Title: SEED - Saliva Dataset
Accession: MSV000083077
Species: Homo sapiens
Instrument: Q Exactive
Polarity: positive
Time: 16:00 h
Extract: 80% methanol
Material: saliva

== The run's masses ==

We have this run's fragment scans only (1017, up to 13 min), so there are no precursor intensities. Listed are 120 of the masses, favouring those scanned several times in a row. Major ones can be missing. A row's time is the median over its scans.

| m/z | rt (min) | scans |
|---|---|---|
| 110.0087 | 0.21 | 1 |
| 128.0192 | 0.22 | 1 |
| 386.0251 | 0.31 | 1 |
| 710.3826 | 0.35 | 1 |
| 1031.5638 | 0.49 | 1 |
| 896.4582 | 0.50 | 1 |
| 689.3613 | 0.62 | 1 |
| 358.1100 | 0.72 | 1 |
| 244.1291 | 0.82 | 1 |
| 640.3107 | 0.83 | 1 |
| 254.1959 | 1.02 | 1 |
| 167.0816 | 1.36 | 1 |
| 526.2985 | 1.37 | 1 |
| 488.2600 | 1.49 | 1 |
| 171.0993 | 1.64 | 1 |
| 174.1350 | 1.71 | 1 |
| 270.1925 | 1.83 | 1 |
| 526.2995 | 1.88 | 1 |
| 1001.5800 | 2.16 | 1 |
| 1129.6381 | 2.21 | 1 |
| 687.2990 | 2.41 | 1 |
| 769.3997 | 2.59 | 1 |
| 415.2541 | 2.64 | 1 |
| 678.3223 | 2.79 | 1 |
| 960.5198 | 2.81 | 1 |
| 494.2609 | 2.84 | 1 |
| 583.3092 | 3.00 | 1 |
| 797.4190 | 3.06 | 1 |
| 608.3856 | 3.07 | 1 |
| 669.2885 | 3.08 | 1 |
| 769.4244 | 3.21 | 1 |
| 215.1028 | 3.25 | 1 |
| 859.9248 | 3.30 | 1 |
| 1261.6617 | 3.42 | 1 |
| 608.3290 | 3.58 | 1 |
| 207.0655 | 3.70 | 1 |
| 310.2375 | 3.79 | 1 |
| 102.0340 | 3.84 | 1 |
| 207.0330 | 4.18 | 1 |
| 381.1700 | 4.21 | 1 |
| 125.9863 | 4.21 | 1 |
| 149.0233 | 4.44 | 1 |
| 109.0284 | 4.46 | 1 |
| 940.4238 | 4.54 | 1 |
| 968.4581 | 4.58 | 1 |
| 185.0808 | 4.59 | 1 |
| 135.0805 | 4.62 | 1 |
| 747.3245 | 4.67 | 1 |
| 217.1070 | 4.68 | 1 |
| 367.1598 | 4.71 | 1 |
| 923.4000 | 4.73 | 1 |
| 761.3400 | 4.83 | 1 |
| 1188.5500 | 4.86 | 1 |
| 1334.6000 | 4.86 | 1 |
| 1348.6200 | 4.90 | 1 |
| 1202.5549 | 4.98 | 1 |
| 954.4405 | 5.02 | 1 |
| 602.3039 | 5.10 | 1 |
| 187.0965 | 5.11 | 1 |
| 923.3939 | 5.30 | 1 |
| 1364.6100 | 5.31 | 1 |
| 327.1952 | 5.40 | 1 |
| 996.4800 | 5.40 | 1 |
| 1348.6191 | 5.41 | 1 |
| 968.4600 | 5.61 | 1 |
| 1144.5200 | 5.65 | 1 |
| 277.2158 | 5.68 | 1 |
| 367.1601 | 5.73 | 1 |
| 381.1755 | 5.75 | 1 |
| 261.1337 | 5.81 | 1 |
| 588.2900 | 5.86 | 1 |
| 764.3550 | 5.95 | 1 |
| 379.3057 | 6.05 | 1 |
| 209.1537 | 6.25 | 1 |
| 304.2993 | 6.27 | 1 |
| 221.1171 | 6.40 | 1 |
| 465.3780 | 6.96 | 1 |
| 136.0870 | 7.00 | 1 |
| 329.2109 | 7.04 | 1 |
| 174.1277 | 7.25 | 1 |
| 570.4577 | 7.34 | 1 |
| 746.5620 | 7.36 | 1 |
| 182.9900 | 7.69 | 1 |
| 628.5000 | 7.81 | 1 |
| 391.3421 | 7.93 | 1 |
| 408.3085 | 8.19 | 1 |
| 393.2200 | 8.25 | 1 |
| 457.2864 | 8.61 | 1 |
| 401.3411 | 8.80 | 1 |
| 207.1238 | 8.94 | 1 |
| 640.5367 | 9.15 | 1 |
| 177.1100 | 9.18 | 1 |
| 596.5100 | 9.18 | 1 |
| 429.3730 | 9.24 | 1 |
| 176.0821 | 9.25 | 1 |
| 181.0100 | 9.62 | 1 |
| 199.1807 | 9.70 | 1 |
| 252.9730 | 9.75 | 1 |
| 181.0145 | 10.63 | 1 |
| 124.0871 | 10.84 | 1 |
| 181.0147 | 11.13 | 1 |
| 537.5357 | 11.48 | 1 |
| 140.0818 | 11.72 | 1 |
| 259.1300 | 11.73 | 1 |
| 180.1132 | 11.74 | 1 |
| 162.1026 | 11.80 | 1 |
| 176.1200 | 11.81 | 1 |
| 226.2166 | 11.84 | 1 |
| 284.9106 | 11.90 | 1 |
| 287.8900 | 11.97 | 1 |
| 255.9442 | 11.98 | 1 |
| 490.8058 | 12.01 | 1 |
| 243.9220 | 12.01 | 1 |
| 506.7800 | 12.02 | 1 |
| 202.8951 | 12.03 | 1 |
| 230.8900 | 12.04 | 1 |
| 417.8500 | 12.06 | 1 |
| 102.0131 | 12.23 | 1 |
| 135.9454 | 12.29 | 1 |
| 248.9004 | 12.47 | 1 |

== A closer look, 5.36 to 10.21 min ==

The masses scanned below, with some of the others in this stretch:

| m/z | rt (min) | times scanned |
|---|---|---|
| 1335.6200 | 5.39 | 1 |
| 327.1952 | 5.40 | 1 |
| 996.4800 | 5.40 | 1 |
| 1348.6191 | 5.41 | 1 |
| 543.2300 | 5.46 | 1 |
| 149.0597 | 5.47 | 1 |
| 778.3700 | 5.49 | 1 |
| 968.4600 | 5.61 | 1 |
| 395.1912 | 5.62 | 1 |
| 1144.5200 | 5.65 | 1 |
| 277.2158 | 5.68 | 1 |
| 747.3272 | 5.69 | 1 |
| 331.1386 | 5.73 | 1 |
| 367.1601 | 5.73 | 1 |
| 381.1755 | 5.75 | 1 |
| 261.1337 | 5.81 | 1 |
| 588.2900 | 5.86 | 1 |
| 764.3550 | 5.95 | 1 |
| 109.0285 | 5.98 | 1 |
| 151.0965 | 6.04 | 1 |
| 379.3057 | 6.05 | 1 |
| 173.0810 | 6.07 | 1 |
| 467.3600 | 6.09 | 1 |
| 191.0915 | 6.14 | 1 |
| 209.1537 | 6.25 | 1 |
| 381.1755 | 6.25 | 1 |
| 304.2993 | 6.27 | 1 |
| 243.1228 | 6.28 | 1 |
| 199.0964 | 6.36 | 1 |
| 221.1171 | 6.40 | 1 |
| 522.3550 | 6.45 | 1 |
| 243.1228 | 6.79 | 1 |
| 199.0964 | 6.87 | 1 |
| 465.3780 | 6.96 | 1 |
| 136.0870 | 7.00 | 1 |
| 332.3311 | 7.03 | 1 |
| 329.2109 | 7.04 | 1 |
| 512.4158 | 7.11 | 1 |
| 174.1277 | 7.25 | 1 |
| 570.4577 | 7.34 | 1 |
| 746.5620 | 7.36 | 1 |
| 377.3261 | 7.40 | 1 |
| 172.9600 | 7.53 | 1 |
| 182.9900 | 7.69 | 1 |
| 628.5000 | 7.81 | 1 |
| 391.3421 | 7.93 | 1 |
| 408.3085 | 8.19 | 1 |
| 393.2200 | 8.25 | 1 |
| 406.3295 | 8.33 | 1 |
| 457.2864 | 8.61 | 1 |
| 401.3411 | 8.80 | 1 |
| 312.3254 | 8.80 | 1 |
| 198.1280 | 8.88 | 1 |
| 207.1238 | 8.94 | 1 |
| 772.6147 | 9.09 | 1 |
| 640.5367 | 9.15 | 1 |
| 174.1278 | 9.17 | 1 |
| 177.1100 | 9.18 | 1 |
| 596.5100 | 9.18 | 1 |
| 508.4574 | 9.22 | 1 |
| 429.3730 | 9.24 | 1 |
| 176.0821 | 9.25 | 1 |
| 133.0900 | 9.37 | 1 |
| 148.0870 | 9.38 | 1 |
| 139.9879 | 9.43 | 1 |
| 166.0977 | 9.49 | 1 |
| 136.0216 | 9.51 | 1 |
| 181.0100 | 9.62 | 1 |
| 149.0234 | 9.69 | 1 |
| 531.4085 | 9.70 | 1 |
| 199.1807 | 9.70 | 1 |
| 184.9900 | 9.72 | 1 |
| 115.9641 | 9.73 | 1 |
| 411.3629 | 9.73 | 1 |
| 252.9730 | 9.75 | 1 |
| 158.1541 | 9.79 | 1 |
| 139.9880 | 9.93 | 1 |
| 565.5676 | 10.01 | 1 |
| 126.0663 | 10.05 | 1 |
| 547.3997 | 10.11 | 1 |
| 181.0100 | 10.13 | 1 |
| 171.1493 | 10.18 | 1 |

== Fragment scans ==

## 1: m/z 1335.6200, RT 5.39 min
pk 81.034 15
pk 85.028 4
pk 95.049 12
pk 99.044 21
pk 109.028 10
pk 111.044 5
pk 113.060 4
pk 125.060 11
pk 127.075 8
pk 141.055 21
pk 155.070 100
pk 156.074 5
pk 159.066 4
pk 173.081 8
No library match. Formula: undetermined. Fragments with one fitting formula: 155.070 C8H11O3+, 141.055 C7H9O3+, 125.060 C7H9O2+, 99.044 C5H7O2+, 95.049 C6H7O+, 81.034 C5H5O+.

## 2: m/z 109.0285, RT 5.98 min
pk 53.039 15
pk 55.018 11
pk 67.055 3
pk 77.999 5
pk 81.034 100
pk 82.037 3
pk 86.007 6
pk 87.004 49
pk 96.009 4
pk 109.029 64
Composition C6H5O2+; not identified further.
Annotated peaks: 53.039: C4H5+ (loss of C2O2) | 55.018: C3H3O+ (loss of C3H2O) | 81.034: C5H5O+ (loss of CO) | 109.029: C6H5O2+ precursor
Structure candidates, most likely first: 1,4-benzoquinone, O=C1C=CC(=O)C=C1 as [M+H]+: 0.27 | 5-Hydroxymethyl-2-furancarboxaldehyde, O=Cc1ccc(CO)o1 as [M+H-H2O]+: 0.10 | 1,2-Benzoquinone, O=C1C=CC=CC1=O as [M+H]+: 0.06 | something else: 0.57

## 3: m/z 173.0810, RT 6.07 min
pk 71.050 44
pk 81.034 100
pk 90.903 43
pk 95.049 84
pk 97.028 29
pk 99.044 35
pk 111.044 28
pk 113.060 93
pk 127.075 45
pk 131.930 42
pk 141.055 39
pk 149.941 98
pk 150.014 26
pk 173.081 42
Composition C8H13O4+; not identified further.
Annotated peaks: 71.050: C4H7O+ | 81.034: C5H5O+ (loss of C3H8O3) | 95.049: C6H7O+ (loss of C2H6O3) | 97.028: C5H5O2+ (loss of C3H8O2) | 99.044: C5H7O2+ (loss of C3H6O2) | 111.044: C6H7O2+ (loss of C2H6O2) | 113.060: C6H9O2+ (loss of C2H4O2) | 127.075: C7H11O2+ (loss of CH2O2) | 141.055: C7H9O3+ (loss of CH4O) | 173.081: C8H13O4+ precursor

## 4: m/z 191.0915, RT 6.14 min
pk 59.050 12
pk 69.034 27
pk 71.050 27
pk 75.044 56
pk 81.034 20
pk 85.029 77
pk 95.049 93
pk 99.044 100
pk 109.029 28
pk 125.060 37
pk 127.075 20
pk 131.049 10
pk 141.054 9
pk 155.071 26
Composition C8H15O5+; not identified further.
Annotated peaks: 59.050: C3H7O+ | 69.034: C4H5O+ | 71.050: C4H7O+ | 75.044: C3H7O2+ | 81.034: C5H5O+ | 85.029: C4H5O2+ | 95.049: C6H7O+ | 99.044: C5H7O2+ (loss of C3H8O3) | 109.029: C6H5O2+ | 125.060: C7H9O2+ | 127.075: C7H11O2+ (loss of CH2O2 + H2O) | 141.054: C7H9O3+ | 155.071: C8H11O3+ (loss of 2 H2O)
Structure candidates, most likely first: 2,3-dimethoxy-6,8-dioxabicyclo[3.2.1]octan-4-ol, COC1C2COC(O2)C(O)C1OC as [M+H]+: 0.10 | COCC1OC(O)C(OC)C(O)C1O as [M+H-H2O]+: 0.09 | something else: 0.81

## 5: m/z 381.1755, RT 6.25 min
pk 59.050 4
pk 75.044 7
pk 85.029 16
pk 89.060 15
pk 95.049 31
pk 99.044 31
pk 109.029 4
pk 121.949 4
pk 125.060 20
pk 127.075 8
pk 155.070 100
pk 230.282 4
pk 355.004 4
Likely formula C16H28O10 ([M+H]+, ion C16H29O10+).
Annotated peaks: 59.050: C3H7O+ | 75.044: C3H7O2+ | 85.029: C4H5O2+ | 89.060: C4H9O2+ | 95.049: C6H7O+ | 99.044: C5H7O2+ | 109.029: C6H5O2+ | 125.060: C7H9O2+ | 127.075: C7H11O2+ | 155.070: C8H11O3+

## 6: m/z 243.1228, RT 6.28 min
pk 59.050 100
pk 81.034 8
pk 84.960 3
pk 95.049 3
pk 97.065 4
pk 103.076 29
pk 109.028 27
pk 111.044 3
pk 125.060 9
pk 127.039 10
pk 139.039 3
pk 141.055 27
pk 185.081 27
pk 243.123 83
Composition C12H19O5+; not identified further.
Annotated peaks: 59.050: C3H7O+ | 81.034: C5H5O+ | 103.076: C5H11O2+ | 109.028: C6H5O2+ | 125.060: C7H9O2+ | 127.039: C6H7O3+ | 141.055: C7H9O3+ | 185.081: C9H13O4+ (loss of C3H6O) | 243.123: C12H19O5+ precursor

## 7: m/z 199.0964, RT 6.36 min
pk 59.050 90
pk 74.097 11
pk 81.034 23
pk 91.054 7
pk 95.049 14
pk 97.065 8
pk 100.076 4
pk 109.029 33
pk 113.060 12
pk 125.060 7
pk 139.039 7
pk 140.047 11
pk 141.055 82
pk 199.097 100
Composition C10H15O4+; not identified further.
Annotated peaks: 59.050: C3H7O+ | 81.034: C5H5O+ | 91.054: C7H7+ | 95.049: C6H7O+ | 97.065: C6H9O+ | 109.029: C6H5O2+ (loss of C4H10O2) | 113.060: C6H9O2+ (loss of C4H6O2) | 125.060: C7H9O2+ (loss of C3H6O2) | 139.039: C7H7O3+ (loss of C3H8O) | 140.047: C7H8O3+• | 141.055: C7H9O3+ (loss of C3H6O) | 199.097: C10H15O4+ precursor

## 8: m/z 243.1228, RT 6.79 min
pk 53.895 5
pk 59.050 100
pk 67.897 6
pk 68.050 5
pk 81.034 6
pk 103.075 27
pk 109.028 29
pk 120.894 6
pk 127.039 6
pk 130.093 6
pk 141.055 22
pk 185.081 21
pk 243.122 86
Composition C12H19O5+; not identified further.
Annotated peaks: 59.050: C3H7O+ | 81.034: C5H5O+ | 103.075: C5H11O2+ | 109.028: C6H5O2+ | 127.039: C6H7O3+ | 141.055: C7H9O3+ | 185.081: C9H13O4+ (loss of C3H6O) | 243.122: C12H19O5+ precursor

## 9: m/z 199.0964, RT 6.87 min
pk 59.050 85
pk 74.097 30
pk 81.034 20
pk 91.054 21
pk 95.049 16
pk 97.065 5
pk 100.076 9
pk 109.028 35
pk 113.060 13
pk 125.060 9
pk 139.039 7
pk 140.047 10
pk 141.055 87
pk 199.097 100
Composition C10H15O4+; not identified further.
Annotated peaks: 59.050: C3H7O+ | 81.034: C5H5O+ | 91.054: C7H7+ | 95.049: C6H7O+ | 97.065: C6H9O+ | 109.028: C6H5O2+ (loss of C4H10O2) | 113.060: C6H9O2+ (loss of C4H6O2) | 125.060: C7H9O2+ (loss of C3H6O2) | 139.039: C7H7O3+ (loss of C3H8O) | 140.047: C7H8O3+• | 141.055: C7H9O3+ (loss of C3H6O) | 199.097: C10H15O4+ precursor

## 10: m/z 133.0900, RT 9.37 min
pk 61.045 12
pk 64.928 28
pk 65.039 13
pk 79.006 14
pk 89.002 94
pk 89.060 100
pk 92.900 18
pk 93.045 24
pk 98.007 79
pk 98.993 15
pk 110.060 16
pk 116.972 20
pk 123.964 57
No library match. Formula: undetermined. Fragments with one fitting formula: 65.039 C5H5+.

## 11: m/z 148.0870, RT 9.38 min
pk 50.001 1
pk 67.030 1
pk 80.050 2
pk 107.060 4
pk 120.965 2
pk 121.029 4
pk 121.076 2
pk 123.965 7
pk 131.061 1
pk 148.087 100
Composition C8H10N3+; not identified further.

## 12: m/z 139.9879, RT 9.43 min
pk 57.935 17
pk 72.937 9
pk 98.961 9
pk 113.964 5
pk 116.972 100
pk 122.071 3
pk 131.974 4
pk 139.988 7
Reads as inorganic or metal-containing ion.

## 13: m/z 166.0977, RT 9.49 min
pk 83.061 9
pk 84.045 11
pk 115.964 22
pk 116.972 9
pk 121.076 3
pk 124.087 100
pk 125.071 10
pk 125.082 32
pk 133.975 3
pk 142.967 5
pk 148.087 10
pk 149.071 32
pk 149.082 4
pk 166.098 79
Likely formula C8H11N3O ([M+H]+, ion C8H12N3O+).
Annotated peaks: 83.061: C4H7N2+ (loss of C4H5NO) | 84.045: C4H6NO+ (loss of C4H6N2) | 124.087: C6H10N3+ (loss of C2H2O) | 125.071: C6H9N2O+ (loss of C2H3N) | 148.087: C8H10N3+ (loss of H2O) | 149.071: C8H9N2O+ (loss of NH3) | 166.098: C8H12N3O+ precursor

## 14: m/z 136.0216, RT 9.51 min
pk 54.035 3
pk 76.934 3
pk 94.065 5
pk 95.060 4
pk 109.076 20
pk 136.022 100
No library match. Formula: undetermined.

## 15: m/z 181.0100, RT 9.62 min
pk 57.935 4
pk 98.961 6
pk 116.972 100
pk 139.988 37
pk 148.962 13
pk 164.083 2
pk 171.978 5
Reads as inorganic or metal-containing ion.

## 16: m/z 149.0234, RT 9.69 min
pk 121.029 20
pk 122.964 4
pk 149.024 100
Composition C8H5O3+; not identified further. A better scan would help confirm this.
Annotated peaks: 121.029: C7H5O2+ (loss of CO) | 149.024: C8H5O3+ precursor

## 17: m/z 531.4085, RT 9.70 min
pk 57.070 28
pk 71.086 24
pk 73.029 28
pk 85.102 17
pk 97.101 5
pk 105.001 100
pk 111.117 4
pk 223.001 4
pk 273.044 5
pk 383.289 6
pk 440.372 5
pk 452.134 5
Likely CCCCCCCCCCCCOC(=O)CCSCCC(=O)OCCCCCCC(O)CCCCC or a close isomer (C30H58O5S, [M+H]+).
Annotated peaks: 57.070: C4H9+ | 71.086: C5H11+ | 73.029: C3H5O2+ | 85.102: C6H13+ | 97.101: C7H13+ | 105.001: C3H5O2S+ | 111.117: C8H15+

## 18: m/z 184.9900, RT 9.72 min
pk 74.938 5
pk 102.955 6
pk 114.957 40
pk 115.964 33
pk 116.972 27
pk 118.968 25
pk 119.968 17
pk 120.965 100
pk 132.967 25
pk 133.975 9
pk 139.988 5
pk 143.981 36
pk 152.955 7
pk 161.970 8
Reads as inorganic or metal-containing ion.

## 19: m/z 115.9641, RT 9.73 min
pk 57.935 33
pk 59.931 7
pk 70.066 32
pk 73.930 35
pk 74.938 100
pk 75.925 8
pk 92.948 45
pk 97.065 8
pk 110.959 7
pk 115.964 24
Reads as inorganic or metal-containing ion.

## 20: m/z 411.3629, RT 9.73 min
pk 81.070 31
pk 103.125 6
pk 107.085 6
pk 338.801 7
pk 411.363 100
Ion formula probably C29H47O+. A better scan would help confirm this.
Annotated peaks: 81.070: C6H9+ | 107.085: C8H11+ | 411.363: C29H47O+ precursor
Structure candidates for C29H46O [M+H]+, most likely first: Stigmasta-3,5-dien-7-one, CCC(CCC(C)C1CCC2C3C(=O)C=C4C=CCCC4(C)C3CCC12C)C(C)C: 0.30 | CCCCCC1CCC(C2CCC(c3ccc(C4CCC(O)CC4)cc3)CC2)CC1: 0.04 | stigmast-1,4-dien-3-one, CCC(CCC(C)C1CCC2C3CCC4=CC(=O)C=CC4(C)C3CCC12C)C(C)C: 0.03 | CCC(CCC(C)C1CCC2C3CC=C4CC(=O)C=CC4(C)C3CCC12C)C(C)C: 0.03 | CCC(CCC(C)C1CCC2C3CC(=O)C4=CC=CCC4(C)C3CCC12C)C(C)C: 0.03 | something else: 0.57

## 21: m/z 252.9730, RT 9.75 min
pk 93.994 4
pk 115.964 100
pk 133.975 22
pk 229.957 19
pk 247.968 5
Reads as inorganic or metal-containing ion.

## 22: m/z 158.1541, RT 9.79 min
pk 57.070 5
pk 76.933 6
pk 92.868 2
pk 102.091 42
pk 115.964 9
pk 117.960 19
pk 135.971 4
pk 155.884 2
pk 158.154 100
Likely formula C9H19NO ([M+H]+, ion C9H20NO+).
Annotated peaks: 57.070: C4H9+ | 102.091: C5H12NO+ (loss of C4H8) | 158.154: C9H20NO+ precursor

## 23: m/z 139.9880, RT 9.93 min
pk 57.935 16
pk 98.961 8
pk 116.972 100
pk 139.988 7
Reads as inorganic or metal-containing ion.

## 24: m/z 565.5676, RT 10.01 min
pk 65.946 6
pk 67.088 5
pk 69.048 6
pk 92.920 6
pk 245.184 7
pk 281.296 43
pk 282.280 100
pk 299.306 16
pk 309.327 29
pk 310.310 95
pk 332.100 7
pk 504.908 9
Likely N-[2-(hexadecanoylamino)ethyl]octadecanamide, CCCCCCCCCCCCCCCCCC(=O)NCCNC(=O)CCCCCCCCCCCCCCC or a close isomer (C36H72N2O2, [M+H]+).
Annotated peaks: 281.296: C18H37N2+ | 282.280: C18H36NO+ | 299.306: C18H39N2O+ | 309.327: C20H41N2+ | 310.310: C20H40NO+

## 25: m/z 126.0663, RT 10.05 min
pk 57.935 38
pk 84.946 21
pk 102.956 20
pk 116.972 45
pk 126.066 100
Ion formula probably C5H8N3O+. Much of the strong signal is not assigned to this ion.

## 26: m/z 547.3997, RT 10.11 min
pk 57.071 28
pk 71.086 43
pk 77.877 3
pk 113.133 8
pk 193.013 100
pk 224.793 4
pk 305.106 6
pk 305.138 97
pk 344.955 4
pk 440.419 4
Likely formula C33H54O6 ([M+H]+, ion C33H55O6+).
Annotated peaks: 57.071: C4H9+ | 71.086: C5H11+ | 113.133: C8H17+ | 193.013: C9H5O5+ | 305.138: C17H21O5+

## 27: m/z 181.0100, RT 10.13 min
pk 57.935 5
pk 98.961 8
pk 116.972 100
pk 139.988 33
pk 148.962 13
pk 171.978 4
Reads as inorganic or metal-containing ion.

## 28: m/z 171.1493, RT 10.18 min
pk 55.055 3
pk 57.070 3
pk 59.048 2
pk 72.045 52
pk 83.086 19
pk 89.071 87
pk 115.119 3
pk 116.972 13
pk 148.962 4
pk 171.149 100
Likely formula C9H18N2O ([M+H]+, ion C9H19N2O+).
Annotated peaks: 72.045: C3H6NO+ (loss of C6H13N) | 83.086: C6H11+ (loss of C3H8N2O) | 89.071: C3H9N2O+ (loss of C6H10) | 171.149: C9H19N2O+ precursor
Structure candidates for C9H18N2O [M+H]+, most likely first: 3-Cyclohexyl-1,1-dimethylurea, CN(C)C(=O)NC1CCCCC1: 0.22 | something else: 0.78

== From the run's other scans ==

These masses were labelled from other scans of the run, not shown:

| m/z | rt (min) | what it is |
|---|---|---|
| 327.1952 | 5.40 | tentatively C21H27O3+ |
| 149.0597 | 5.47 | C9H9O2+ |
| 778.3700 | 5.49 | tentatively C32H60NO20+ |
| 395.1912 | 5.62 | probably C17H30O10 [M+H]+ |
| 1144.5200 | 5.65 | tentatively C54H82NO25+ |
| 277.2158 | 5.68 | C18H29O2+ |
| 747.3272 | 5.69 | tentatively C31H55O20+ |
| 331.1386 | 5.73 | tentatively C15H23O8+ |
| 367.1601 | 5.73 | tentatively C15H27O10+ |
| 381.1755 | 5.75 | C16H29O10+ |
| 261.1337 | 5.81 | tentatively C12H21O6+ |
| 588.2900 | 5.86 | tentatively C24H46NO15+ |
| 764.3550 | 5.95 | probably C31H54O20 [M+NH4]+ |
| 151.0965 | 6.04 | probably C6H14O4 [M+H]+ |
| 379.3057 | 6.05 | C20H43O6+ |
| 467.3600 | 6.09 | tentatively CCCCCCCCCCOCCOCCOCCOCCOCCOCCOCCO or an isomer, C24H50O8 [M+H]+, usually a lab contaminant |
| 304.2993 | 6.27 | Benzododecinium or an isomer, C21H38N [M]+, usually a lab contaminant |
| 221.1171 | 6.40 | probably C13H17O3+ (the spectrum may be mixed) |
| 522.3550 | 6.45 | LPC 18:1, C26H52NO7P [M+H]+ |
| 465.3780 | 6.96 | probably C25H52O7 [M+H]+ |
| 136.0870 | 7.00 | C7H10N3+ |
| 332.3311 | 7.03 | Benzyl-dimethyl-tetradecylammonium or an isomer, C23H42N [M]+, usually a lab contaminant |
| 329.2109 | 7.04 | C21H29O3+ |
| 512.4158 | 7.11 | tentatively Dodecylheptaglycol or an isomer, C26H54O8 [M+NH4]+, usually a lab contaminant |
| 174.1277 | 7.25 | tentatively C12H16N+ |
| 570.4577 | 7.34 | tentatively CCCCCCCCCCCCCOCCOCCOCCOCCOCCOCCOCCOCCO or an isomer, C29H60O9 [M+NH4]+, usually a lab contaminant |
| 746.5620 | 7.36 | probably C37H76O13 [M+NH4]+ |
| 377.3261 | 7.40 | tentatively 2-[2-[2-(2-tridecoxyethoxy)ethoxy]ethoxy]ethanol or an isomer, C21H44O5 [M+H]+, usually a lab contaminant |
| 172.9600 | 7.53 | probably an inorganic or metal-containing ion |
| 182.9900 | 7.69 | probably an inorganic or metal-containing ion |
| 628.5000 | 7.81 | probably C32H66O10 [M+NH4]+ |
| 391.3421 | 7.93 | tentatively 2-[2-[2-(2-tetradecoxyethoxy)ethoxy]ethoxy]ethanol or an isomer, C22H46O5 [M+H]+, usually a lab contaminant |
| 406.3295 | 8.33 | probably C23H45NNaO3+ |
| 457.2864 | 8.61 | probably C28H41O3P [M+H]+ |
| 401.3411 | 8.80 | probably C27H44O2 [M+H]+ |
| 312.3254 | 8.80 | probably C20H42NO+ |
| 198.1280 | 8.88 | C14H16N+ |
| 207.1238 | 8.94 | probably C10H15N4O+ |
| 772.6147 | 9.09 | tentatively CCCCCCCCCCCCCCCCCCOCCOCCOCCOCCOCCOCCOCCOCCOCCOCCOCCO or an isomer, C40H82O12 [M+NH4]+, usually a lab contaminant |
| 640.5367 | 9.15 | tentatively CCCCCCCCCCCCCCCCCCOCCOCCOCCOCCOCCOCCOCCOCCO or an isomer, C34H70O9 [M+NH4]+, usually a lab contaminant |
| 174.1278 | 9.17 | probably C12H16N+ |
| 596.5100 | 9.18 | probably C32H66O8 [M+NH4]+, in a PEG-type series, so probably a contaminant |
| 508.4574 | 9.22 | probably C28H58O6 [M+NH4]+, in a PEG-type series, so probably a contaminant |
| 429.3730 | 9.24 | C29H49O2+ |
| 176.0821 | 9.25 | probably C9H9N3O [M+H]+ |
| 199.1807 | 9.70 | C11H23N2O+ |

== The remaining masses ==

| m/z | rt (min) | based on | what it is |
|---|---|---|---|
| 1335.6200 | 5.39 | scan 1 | unassigned |
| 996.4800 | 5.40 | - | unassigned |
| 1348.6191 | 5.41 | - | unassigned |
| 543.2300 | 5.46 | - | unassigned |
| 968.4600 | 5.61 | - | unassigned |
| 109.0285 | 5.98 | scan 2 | C6H5O2+ |
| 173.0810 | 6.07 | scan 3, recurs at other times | C8H13O4+ (perhaps background, or a peak's tail) |
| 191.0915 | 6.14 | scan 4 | C8H15O5+ |
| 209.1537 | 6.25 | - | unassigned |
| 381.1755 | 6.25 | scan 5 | probably C16H28O10 [M+H]+ |
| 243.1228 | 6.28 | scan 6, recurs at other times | C12H19O5+ (perhaps background, or a peak's tail) |
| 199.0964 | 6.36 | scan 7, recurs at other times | C10H15O4+ (perhaps background, or a peak's tail) |
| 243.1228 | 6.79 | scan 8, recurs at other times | C12H19O5+ (perhaps background, or a peak's tail) |
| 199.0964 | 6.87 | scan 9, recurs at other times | C10H15O4+ (perhaps background, or a peak's tail) |
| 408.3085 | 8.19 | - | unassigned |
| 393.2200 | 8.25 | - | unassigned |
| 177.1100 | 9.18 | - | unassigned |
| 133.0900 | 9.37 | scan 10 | unassigned |
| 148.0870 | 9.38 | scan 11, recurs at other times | probably C8H10N3+ (perhaps background, or a peak's tail) |
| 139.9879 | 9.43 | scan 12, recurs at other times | probably an inorganic or metal-containing ion (perhaps background, or a peak's tail) |
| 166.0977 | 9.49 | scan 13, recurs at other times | probably C8H11N3O [M+H]+ (perhaps background, or a peak's tail) |
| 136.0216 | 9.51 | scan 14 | unassigned |
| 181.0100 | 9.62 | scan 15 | probably an inorganic or metal-containing ion |
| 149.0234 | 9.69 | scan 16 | probably C8H5O3+ |
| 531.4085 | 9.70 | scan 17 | likely CCCCCCCCCCCCOC(=O)CCSCCC(=O)OCCCCCCC(O)CCCCC or an isomer, C30H58O5S [M+H]+, usually a lab contaminant |
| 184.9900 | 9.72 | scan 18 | probably an inorganic or metal-containing ion |
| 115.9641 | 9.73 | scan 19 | probably an inorganic or metal-containing ion |
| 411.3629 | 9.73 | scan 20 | tentatively C29H47O+ |
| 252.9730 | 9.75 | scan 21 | probably an inorganic or metal-containing ion |
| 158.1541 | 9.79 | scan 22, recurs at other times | probably C9H19NO [M+H]+ (perhaps background, or a peak's tail) |
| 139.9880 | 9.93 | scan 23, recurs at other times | probably an inorganic or metal-containing ion (perhaps background, or a peak's tail) |
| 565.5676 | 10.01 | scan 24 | likely N-[2-(hexadecanoylamino)ethyl]octadecanamide or an isomer, C36H72N2O2 [M+H]+, usually a lab contaminant |
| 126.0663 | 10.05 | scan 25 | tentatively C5H8N3O+ (the spectrum may be mixed) |
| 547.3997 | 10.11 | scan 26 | probably C33H54O6 [M+H]+ |
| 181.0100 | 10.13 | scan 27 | probably an inorganic or metal-containing ion |
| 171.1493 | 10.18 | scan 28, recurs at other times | probably C9H18N2O [M+H]+ (perhaps background, or a peak's tail) |